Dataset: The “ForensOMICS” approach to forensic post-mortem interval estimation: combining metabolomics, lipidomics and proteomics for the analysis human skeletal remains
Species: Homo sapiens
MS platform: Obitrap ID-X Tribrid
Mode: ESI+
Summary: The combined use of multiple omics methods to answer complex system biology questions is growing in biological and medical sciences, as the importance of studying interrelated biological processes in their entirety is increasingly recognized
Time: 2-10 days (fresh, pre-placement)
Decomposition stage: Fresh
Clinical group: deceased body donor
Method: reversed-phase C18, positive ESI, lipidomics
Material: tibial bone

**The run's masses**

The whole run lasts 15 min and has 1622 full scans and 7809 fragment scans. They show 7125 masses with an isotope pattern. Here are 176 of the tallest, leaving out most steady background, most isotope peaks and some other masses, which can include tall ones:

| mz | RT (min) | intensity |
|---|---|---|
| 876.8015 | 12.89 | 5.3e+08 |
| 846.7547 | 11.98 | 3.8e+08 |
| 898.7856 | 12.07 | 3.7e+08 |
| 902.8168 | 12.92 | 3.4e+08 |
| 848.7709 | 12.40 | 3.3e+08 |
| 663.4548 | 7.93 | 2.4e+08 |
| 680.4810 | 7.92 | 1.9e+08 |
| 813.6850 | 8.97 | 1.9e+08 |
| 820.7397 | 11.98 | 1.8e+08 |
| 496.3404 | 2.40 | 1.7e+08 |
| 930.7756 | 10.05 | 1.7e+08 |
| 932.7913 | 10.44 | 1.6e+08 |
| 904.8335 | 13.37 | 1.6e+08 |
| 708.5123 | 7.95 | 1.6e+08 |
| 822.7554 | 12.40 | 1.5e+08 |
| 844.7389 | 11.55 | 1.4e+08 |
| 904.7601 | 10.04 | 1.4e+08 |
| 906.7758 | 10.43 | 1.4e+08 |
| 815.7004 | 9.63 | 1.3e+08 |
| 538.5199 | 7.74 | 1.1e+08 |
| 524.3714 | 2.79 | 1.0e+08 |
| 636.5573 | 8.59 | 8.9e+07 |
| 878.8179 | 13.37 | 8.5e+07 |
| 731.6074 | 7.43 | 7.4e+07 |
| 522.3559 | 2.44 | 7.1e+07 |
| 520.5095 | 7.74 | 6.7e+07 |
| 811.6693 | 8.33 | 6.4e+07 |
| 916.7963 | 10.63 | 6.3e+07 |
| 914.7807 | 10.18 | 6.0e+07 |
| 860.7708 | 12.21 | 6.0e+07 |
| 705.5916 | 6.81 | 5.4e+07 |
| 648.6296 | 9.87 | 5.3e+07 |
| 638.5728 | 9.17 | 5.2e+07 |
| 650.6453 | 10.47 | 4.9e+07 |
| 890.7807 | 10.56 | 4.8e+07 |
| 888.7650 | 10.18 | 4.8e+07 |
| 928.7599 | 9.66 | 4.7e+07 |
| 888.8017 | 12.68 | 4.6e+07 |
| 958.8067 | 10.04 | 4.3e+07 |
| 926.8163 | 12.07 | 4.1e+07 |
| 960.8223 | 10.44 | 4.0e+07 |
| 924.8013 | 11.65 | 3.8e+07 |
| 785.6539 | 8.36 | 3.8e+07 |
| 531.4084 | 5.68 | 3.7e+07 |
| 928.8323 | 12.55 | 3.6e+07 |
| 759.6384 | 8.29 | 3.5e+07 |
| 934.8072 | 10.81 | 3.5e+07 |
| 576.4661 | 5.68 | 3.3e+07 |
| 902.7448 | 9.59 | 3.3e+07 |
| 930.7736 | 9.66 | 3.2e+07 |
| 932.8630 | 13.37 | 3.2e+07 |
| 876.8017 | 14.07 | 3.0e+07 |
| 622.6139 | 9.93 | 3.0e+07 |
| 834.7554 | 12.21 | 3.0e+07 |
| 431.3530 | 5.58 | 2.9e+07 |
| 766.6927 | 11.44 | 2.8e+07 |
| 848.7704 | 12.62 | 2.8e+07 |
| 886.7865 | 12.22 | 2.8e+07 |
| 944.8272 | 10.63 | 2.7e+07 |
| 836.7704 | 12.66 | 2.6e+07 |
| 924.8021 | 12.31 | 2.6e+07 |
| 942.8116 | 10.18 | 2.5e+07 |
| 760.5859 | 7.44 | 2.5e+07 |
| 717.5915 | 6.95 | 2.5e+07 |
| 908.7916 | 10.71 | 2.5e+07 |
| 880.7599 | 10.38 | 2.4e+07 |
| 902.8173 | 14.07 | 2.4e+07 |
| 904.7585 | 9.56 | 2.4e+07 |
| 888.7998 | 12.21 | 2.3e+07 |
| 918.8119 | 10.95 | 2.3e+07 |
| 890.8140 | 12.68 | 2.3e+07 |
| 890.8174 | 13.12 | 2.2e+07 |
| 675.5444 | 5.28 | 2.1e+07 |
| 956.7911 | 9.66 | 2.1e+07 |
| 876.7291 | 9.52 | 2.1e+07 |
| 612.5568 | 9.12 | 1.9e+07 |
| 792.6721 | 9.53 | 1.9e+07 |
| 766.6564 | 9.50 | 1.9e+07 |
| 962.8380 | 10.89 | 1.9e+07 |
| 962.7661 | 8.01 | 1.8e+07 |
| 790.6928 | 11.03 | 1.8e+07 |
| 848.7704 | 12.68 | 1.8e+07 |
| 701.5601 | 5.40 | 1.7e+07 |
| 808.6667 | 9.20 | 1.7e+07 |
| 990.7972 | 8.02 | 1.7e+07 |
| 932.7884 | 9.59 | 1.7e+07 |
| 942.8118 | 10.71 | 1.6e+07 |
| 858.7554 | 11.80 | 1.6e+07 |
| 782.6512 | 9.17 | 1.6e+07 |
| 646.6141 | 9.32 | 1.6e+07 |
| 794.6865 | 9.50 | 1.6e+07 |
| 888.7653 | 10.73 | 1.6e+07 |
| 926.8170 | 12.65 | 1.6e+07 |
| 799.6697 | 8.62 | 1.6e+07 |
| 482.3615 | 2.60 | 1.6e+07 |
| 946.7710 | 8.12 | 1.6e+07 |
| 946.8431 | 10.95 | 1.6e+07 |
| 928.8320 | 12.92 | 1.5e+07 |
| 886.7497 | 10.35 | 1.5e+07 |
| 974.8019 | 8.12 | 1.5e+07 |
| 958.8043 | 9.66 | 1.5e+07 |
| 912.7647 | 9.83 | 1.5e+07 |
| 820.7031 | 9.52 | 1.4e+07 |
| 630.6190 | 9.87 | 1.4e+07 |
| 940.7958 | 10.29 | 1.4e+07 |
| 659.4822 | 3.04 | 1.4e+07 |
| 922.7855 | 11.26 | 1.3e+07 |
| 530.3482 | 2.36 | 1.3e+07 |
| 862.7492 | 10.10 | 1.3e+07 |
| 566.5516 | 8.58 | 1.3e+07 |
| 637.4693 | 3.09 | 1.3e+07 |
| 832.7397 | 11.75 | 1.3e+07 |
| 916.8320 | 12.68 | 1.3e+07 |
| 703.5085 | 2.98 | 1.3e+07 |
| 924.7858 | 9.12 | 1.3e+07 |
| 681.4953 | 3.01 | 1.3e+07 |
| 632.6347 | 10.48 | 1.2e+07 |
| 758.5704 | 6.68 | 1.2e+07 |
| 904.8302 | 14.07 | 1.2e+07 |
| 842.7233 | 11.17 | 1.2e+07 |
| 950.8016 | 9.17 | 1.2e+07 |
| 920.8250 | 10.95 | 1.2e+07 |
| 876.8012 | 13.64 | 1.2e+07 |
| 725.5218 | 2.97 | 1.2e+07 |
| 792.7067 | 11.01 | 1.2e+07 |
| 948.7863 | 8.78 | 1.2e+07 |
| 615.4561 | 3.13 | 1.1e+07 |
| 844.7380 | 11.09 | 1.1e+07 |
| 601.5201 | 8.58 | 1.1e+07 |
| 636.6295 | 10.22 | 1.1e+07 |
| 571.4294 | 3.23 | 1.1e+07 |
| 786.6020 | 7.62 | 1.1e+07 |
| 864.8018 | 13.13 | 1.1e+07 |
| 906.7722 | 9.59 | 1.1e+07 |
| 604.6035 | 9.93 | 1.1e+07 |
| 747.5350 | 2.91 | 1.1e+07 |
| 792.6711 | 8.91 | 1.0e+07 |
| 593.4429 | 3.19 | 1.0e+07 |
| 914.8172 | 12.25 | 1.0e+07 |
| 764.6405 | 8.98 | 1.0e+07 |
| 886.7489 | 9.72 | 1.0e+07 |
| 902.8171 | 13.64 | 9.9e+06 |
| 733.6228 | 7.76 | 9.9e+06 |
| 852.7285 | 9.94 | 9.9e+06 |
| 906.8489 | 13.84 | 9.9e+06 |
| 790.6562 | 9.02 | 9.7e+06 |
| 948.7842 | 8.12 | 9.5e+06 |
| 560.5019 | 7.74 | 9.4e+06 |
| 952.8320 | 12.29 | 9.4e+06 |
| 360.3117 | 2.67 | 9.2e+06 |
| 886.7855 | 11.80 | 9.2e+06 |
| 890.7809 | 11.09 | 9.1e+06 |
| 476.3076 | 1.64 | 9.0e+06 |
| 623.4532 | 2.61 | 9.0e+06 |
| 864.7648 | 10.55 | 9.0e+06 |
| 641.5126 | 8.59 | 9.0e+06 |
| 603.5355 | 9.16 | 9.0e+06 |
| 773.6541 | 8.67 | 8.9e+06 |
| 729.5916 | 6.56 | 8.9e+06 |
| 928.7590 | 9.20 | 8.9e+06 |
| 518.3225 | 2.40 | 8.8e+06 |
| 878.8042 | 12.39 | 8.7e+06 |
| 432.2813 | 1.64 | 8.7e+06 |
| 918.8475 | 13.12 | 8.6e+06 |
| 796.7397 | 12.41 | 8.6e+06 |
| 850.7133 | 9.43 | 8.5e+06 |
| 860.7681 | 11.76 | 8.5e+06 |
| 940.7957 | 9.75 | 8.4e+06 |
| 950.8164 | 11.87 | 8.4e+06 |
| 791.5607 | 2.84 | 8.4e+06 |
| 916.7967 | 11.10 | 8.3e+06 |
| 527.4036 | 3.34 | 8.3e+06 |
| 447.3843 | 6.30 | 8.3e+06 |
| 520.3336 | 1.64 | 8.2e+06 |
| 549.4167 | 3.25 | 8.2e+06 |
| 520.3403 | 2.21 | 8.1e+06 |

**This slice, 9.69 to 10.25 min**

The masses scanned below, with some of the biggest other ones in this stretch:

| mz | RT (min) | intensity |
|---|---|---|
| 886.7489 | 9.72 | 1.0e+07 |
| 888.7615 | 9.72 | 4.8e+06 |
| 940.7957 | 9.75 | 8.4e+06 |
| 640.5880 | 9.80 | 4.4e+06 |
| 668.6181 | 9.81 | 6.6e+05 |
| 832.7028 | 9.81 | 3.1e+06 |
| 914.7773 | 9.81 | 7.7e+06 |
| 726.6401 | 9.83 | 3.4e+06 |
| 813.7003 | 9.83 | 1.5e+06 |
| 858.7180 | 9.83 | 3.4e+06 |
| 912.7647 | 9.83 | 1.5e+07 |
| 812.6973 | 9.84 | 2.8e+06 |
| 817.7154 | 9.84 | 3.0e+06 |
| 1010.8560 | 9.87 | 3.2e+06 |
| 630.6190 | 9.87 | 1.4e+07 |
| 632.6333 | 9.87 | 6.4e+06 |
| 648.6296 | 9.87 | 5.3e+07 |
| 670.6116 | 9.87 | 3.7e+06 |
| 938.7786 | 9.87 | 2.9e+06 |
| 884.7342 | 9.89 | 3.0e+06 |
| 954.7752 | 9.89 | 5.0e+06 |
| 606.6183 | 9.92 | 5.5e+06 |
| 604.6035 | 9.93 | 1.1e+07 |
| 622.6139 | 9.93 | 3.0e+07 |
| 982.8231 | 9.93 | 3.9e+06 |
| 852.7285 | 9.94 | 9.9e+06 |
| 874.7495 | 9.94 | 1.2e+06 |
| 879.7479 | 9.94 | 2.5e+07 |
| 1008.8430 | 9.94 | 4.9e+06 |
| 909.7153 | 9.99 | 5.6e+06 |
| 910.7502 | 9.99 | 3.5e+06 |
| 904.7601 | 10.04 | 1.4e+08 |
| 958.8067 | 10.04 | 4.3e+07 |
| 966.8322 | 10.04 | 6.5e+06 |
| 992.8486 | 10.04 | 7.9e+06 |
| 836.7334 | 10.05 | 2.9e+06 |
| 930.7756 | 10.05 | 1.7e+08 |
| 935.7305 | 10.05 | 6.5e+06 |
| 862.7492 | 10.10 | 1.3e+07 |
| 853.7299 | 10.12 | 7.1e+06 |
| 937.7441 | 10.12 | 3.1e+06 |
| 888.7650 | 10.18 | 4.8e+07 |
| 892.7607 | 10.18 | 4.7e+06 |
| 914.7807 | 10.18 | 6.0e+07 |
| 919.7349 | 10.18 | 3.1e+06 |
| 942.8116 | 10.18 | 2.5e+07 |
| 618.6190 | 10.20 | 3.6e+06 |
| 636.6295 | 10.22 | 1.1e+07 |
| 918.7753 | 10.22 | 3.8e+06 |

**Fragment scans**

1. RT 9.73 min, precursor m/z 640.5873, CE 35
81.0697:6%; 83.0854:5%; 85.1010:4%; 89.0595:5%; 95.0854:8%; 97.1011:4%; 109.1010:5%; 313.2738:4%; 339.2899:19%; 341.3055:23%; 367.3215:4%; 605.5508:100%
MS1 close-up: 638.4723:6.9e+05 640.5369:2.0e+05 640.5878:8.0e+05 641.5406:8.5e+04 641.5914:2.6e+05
Level 3: DG 18:0_18:1 | C39H74O5 | [M+NH4]+.
Peak assignments:
81.0697 C6H9+
83.0854 C6H11+
95.0854 C7H11+
97.1011 C7H13+
109.1010 C8H13+
339.2899 C21H39O3+
341.3055 C21H41O3+
605.5508 C39H73O4+ (H2O + NH3 lost)

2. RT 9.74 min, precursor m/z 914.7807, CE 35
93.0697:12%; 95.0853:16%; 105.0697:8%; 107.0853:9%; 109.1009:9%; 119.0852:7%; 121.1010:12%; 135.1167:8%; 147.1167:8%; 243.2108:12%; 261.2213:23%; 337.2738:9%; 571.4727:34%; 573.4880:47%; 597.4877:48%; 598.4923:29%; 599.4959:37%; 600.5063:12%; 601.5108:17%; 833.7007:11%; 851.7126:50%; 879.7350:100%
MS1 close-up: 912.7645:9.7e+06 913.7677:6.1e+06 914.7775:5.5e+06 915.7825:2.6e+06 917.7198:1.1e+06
Composition C57H104NO7+; not identified further. Confidence 0.93.
Peak assignments:
93.0697 C7H9+
95.0853 C7H11+
105.0697 C8H9+
107.0853 C8H11+
109.1009 C8H13+
119.0852 C9H11+
121.1010 C9H13+
135.1167 C10H15+
147.1167 C11H15+
243.2108 C18H27+
261.2213 C18H29O+
337.2738 C21H37O3+
571.4727 C37H63O4+
573.4880 C37H65O4+
597.4877 C39H65O4+
833.7007 C55H93O5+
851.7126 C55H95O6+

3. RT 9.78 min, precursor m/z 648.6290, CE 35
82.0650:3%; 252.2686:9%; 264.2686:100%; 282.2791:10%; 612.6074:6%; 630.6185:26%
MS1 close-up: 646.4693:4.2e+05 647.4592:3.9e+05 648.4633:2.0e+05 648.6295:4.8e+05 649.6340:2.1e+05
Lipid: Cer 18:1;O2/24:1 (C42H81NO3, [M+H]+).
Peak assignments:
252.2686 C17H34N+
264.2686 C18H34N+
282.2791 C18H36NO+
612.6074 C42H78NO+ (2 H2O lost)
630.6185 C42H80NO2+ (H2O lost)

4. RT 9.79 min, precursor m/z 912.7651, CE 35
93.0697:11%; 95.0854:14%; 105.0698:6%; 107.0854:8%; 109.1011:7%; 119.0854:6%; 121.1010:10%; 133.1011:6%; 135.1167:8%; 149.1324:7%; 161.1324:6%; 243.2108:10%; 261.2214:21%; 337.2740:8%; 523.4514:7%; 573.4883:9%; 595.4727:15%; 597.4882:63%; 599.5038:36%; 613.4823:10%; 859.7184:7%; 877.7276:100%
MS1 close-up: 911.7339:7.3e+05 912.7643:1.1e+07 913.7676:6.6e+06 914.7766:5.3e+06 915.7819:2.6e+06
Ion formula probably C57H102NO7+.
Peak assignments:
93.0697 C7H9+
95.0854 C7H11+
105.0698 C8H9+
107.0854 C8H11+
109.1011 C8H13+
119.0854 C9H11+
121.1010 C9H13+
133.1011 C10H13+
135.1167 C10H15+
149.1324 C11H17+
161.1324 C12H17+
243.2108 C18H27+
261.2214 C18H29O+
337.2740 C21H37O3+
523.4514 C36H59O2+
573.4883 C37H65O4+
595.4727 C39H63O4+
597.4882 C39H65O4+
599.5038 C39H67O4+
613.4823 C39H65O5+
859.7184 C57H95O5+ (2 H2O + NH3 lost)
877.7276 C57H97O6+ (H2O + NH3 lost)

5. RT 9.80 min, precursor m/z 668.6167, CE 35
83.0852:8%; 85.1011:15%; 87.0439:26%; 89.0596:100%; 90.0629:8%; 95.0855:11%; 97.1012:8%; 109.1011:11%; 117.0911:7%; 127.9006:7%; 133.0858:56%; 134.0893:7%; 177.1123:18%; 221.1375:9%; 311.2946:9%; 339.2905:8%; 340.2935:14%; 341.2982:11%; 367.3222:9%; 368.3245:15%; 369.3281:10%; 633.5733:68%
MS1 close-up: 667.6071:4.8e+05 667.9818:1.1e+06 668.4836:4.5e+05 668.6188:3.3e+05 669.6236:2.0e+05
Ion C41H82NO5+, likely [M+NH4]+ of C41H78O5; structure open. Confidence 0.79. The spectrum may be mixed.
Peak assignments:
83.0852 C6H11+
85.1011 C6H13+
87.0439 C4H7O2+
95.0855 C7H11+
97.1012 C7H13+
109.1011 C8H13+
117.0911 C6H13O2+
311.2946 C20H39O2+
339.2905 C21H39O3+

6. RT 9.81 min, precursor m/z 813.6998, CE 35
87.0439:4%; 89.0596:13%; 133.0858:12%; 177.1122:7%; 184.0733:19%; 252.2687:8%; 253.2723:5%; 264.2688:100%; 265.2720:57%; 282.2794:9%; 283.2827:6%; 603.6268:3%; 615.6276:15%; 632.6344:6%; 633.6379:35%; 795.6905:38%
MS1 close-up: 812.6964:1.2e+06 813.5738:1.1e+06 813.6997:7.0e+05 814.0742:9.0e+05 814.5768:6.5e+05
[M+H]+ of HexCer 42:1;O2, C48H93NO8. The selected precursor is its M+1 isotope peak. Confidence 0.93. The spectrum may be mixed.

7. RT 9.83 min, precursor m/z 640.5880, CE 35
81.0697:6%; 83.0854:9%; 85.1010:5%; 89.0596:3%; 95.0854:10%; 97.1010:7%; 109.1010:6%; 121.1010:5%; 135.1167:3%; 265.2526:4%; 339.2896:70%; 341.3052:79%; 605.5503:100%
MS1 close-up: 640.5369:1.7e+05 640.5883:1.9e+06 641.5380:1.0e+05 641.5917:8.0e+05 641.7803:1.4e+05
Level 3: DG 18:0_18:1 | C39H74O5 | [M+NH4]+.
Peak assignments:
81.0697 C6H9+
83.0854 C6H11+
85.1010 C6H13+
95.0854 C7H11+
97.1010 C7H13+
109.1010 C8H13+
121.1010 C9H13+
339.2896 C21H39O3+
341.3052 C21H41O3+
605.5503 C39H73O4+ (H2O + NH3 lost)

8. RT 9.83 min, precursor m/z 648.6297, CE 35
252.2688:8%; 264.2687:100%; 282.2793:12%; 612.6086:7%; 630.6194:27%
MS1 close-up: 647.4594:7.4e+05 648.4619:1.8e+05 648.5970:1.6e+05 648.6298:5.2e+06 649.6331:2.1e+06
The fragments point to ceramide: Cer 18:1;O2/24:1, C42H81NO3, [M+H]+. Double-bond positions are not determined.
Peak assignments:
252.2688 C17H34N+
264.2687 C18H34N+
282.2793 C18H36NO+
612.6086 C42H78NO+ (2 H2O lost)
630.6194 C42H80NO2+ (H2O lost)

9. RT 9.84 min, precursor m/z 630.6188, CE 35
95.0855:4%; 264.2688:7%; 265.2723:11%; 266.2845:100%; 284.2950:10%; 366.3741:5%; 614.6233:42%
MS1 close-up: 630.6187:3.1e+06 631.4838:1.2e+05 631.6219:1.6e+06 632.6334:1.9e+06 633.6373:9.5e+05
Appears at about the same time as scan 3, which has this ion among its fragments, so it may be a piece broken off in the ion source. Going by this scan only: Composition C42H80NO2+; not identified further. Confidence 0.94.
Peak assignments:
264.2688 C18H34N+
266.2845 C18H36N+
284.2950 C18H38NO+
366.3741 C24H48NO+

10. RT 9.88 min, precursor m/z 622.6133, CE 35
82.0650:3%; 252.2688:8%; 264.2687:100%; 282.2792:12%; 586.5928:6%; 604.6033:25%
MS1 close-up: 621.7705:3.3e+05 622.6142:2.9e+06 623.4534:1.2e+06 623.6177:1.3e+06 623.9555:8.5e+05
[M+H]+ of Cer 18:1;O2/22:0, C40H79NO3 (rule-based lipid annotation).
Peak assignments:
252.2688 C17H34N+
264.2687 C18H34N+
282.2792 C18H36NO+
586.5928 C40H76NO+ (2 H2O lost)
604.6033 C40H78NO2+ (H2O lost)

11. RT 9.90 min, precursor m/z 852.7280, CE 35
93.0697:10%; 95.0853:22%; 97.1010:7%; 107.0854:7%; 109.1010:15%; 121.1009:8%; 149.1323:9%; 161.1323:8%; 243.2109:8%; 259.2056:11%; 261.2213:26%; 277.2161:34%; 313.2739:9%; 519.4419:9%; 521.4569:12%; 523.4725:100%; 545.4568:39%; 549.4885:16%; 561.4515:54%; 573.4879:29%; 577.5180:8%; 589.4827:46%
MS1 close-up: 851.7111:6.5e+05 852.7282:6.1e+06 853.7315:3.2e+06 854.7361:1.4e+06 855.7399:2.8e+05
Ion C51H98NO8+, likely [M+NH4]+ of C51H94O8; structure open. Confidence 0.82.
Peak assignments:
93.0697 C7H9+
95.0853 C7H11+
97.1010 C7H13+
107.0854 C8H11+
109.1010 C8H13+
121.1009 C9H13+
149.1323 C11H17+
161.1323 C12H17+
243.2109 C18H27+
259.2056 C18H27O+
261.2213 C18H29O+
277.2161 C18H29O2+
313.2739 C19H37O3+
519.4419 C33H59O4+
521.4569 C33H61O4+
523.4725 C33H63O4+
549.4885 C35H65O4+
577.5180 C37H69O4+

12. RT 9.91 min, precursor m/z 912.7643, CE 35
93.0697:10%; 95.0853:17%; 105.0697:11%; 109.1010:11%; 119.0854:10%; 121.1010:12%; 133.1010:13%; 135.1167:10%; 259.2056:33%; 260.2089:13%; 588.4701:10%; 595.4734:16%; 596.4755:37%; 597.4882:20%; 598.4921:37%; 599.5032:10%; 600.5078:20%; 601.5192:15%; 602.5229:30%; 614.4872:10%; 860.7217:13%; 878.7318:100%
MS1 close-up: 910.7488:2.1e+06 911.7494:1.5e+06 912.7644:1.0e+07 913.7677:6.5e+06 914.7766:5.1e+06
Ion formula probably C57H102NO7+.
Peak assignments:
93.0697 C7H9+
95.0853 C7H11+
105.0697 C8H9+
109.1010 C8H13+
119.0854 C9H11+
121.1010 C9H13+
133.1010 C10H13+
135.1167 C10H15+
259.2056 C18H27O+
595.4734 C39H63O4+
597.4882 C39H65O4+
599.5032 C39H67O4+
601.5192 C39H69O4+
860.7217 C57H96O5+•
878.7318 C57H98O6+•

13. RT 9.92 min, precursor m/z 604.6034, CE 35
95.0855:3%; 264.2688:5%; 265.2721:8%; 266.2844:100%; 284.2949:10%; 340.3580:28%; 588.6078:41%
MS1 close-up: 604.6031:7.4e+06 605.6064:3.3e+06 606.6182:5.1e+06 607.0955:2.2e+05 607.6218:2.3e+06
Comes out with scan 10, which has this ion among its fragments, so it may be a piece broken off in the ion source. From this scan alone: Composition C40H78NO2+; not identified further. Confidence 0.93.
Peak assignments:
264.2688 C18H34N+
266.2844 C18H36N+
284.2949 C18H38NO+
340.3580 C22H46NO+

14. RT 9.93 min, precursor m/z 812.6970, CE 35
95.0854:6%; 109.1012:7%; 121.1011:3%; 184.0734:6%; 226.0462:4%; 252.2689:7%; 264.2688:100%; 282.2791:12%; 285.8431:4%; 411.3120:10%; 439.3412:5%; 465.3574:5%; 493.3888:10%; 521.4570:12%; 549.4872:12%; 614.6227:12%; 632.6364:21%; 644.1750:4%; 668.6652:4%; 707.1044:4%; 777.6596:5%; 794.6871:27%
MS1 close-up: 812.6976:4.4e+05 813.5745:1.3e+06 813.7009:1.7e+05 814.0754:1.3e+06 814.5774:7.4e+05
HexCer 18:1;O2/24:0, C48H93NO8, [M+H]+; hexosylceramide by its class-specific fragments.
Peak assignments:
95.0854 C7H11+
109.1012 C8H13+
252.2689 C17H34N+
264.2688 C18H34N+
282.2791 C18H36NO+
411.3120 C27H41NO2+•
439.3412 C26H47O5+
521.4570 C33H61O4+
549.4872 C35H65O4+
614.6227 C42H80NO+
777.6596 C48H89O7+ (H2O + NH3 lost)
794.6871 C48H92NO7+ (H2O lost)

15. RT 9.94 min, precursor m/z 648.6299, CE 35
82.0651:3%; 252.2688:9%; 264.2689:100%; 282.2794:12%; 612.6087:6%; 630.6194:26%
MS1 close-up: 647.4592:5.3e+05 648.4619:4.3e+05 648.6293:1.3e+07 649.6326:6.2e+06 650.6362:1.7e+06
Cer 18:1;O2/24:1, C42H81NO3, [M+H]+; ceramide by its class-specific fragments.
Peak assignments:
252.2688 C17H34N+
264.2689 C18H34N+
282.2794 C18H36NO+
612.6087 C42H78NO+ (2 H2O lost)
630.6194 C42H80NO2+ (H2O lost)

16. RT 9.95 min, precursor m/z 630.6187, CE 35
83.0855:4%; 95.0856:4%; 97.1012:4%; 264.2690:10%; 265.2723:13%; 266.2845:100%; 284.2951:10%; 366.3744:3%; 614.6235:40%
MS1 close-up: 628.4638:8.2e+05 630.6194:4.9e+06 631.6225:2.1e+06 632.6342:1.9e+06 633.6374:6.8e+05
Elutes with scan 3, which has this ion among its fragments, so it may be a piece broken off in the ion source. From this scan alone: Composition C42H80NO2+; not identified further. Confidence 0.94.
Peak assignments:
83.0855 C6H11+
95.0856 C7H11+
97.1012 C7H13+
264.2690 C18H34N+
266.2845 C18H36N+
284.2951 C18H38NO+

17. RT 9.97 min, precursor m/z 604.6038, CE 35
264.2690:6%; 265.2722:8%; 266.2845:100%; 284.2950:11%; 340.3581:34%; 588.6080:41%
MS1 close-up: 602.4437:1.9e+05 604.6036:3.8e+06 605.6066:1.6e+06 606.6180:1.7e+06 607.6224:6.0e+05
Elutes with scan 10, whose fragments include this mass, so it may be a piece broken off in the ion source. From this scan alone: Composition C40H78NO2+; not identified further. Confidence 0.93.
Peak assignments:
264.2690 C18H34N+
266.2845 C18H36N+
284.2950 C18H38NO+
340.3581 C22H46NO+

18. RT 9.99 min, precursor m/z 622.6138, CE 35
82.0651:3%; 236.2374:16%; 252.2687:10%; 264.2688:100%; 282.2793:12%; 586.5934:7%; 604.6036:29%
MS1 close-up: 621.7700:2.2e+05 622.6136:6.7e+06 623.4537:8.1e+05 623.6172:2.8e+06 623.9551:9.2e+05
The fragments point to ceramide: Cer 18:1;O2/22:0, C40H79NO3, [M+H]+.
Peak assignments:
236.2374 C16H30N+
252.2687 C17H34N+
264.2688 C18H34N+
282.2793 C18H36NO+
586.5934 C40H76NO+ (2 H2O lost)
604.6036 C40H78NO2+ (H2O lost)

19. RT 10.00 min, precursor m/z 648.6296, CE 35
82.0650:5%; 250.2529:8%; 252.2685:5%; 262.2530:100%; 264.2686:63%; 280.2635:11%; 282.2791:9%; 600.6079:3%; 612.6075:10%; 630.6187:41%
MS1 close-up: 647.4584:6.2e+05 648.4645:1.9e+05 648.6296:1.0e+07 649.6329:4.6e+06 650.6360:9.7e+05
Cer 42:2;O2, C42H81NO3, [M+H]+; ceramide by its class-specific fragments.
Peak assignments:
82.0650 C5H8N+
250.2529 C17H32N+
252.2685 C17H34N+
262.2530 C18H32N+
264.2686 C18H34N+
280.2635 C18H34NO+
282.2791 C18H36NO+
612.6075 C42H78NO+ (2 H2O lost)
630.6187 C42H80NO2+ (H2O lost)

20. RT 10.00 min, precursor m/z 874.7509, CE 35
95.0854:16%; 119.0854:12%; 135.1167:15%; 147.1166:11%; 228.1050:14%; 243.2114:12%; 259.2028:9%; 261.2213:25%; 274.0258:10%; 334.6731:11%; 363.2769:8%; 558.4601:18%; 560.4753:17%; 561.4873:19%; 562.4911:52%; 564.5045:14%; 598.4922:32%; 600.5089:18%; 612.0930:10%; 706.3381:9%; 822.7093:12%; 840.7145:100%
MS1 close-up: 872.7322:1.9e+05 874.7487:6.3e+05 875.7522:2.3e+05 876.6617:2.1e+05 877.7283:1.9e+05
Ion formula probably C54H100NO7+. This ion alone may not settle the call.

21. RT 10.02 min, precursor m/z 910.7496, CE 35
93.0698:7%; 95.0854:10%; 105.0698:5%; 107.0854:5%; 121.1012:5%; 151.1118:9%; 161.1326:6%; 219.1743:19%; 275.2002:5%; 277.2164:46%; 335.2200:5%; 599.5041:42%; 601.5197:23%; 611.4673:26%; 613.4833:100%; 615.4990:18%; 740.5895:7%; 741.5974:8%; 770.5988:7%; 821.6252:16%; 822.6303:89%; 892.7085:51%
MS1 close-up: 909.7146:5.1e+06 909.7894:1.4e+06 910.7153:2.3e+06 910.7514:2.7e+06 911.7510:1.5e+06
Composition C55H101NNaO7+; not identified further. This ion alone may not settle the call. Confidence 0.96.
Peak assignments:
93.0698 C7H9+
95.0854 C7H11+
105.0698 C8H9+
107.0854 C8H11+
121.1012 C9H13+
151.1118 C10H15O+
161.1326 C12H17+
219.1743 C15H23O+
275.2002 C18H27O2+
277.2164 C18H29O2+
335.2200 C18H32NaO4+
599.5041 C39H67O4+
601.5197 C39H69O4+
613.4833 C39H65O5+
615.4990 C39H67O5+
741.5974 C45H82NaO6+

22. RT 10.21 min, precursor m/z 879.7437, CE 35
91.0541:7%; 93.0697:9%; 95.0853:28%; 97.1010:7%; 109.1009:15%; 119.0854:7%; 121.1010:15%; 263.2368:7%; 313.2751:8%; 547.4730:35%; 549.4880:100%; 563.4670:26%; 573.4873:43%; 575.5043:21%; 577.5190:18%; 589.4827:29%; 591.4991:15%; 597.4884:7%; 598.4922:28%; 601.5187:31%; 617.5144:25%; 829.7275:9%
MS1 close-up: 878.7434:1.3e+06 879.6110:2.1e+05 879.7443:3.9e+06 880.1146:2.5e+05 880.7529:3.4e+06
Ion C57H99O6+, likely [M+H]+ of C57H98O6; structure open. Confidence 0.91.
Peak assignments:
91.0541 C7H7+
93.0697 C7H9+
95.0853 C7H11+
97.1010 C7H13+
109.1009 C8H13+
119.0854 C9H11+
121.1010 C9H13+
263.2368 C18H31O+
547.4730 C35H63O4+
549.4880 C35H65O4+
563.4670 C35H63O5+
573.4873 C37H65O4+
575.5043 C37H67O4+
577.5190 C37H69O4+
589.4827 C37H65O5+
591.4991 C37H67O5+
597.4884 C39H65O4+
601.5187 C39H69O4+
617.5144 C39H69O5+
829.7275 C53H97O6+ (C4H2 lost)

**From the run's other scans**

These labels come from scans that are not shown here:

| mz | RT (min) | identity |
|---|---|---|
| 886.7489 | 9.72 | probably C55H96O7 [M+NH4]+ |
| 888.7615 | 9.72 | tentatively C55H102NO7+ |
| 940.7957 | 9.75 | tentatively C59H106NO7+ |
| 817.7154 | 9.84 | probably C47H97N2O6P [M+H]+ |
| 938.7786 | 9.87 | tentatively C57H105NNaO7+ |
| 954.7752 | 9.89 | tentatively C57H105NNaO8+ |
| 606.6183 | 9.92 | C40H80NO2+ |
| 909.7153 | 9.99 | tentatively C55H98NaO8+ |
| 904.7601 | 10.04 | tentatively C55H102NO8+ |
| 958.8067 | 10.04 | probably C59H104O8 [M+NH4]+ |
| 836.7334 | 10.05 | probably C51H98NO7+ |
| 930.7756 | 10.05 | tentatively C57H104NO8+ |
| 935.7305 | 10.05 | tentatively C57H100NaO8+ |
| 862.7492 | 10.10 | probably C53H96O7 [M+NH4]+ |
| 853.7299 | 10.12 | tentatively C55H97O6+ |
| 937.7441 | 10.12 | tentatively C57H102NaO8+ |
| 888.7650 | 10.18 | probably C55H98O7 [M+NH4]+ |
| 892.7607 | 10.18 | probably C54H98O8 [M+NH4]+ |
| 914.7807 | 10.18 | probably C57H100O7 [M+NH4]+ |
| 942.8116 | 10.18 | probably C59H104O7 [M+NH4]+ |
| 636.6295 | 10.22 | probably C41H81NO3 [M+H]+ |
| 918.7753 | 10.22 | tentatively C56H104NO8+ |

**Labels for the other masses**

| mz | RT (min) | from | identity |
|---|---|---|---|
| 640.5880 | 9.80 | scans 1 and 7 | DG 18:0_18:1, C39H74O5 [M+NH4]+ |
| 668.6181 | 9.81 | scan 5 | probably C41H78O5 [M+NH4]+ (the spectrum may be mixed) |
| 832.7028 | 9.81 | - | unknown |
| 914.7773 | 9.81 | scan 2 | C57H104NO7+ |
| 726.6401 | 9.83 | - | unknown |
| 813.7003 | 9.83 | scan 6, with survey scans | probably an isotope peak of 812.6973 |
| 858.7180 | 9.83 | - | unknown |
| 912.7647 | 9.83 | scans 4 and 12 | tentatively C57H102NO7+ |
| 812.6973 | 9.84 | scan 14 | HexCer 18:1;O2/24:0, C48H93NO8 [M+H]+ |
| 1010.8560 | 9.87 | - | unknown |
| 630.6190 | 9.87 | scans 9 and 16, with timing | C42H80NO2+, probably an in-source fragment of the molecule that gives 648.6296 (Cer 18:1;O2/24:1) |
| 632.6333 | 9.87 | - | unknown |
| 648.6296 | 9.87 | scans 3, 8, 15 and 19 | Cer 18:1;O2/24:1, C42H81NO3 [M+H]+ |
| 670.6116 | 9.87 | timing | probably [M+Na]+ of the molecule that gives 648.6296 (Cer 18:1;O2/24:1) |
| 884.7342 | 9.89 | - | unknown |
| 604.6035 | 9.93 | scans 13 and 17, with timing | C40H78NO2+, probably an in-source fragment of the molecule that gives 622.6139 (Cer 18:1;O2/22:0) |
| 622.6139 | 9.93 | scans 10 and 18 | Cer 18:1;O2/22:0, C40H79NO3 [M+H]+ |
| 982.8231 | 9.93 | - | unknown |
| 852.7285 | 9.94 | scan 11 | probably C51H94O8 [M+NH4]+ |
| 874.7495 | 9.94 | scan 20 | tentatively C54H100NO7+ |
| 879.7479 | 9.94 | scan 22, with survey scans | probably an isotope peak of 878.7443, and not the ion that its scan alone suggests |
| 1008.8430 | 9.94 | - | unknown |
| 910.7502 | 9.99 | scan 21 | probably C55H101NNaO7+ |
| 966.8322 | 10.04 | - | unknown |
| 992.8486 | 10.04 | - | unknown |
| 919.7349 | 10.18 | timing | probably [M+Na]+ of the molecule that gives 914.7807 (C57H100O7) |
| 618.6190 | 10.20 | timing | probably [M+H-H2O]+ of the molecule that gives 636.6295 (C41H81NO3) |

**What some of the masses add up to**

- At 9.87 min, 3 masses probably come from one molecule, Cer 18:1;O2/24:1 (C42H81NO3): 648.6296 [M+H]+, 670.6116 [M+Na]+ and 630.6190 fragment.
- At 9.93 min, 2 masses probably come from one molecule, Cer 18:1;O2/22:0 (C40H79NO3): 622.6139 [M+H]+ and 604.6035 fragment.
- At 10.18 min, 2 masses probably come from one molecule, C57H100O7: 914.7807 [M+NH4]+ and 919.7349 [M+Na]+.
- At 10.22 min, 2 masses probably come from one molecule, C41H81NO3: 636.6295 [M+H]+ and 618.6190 [M+H-H2O]+.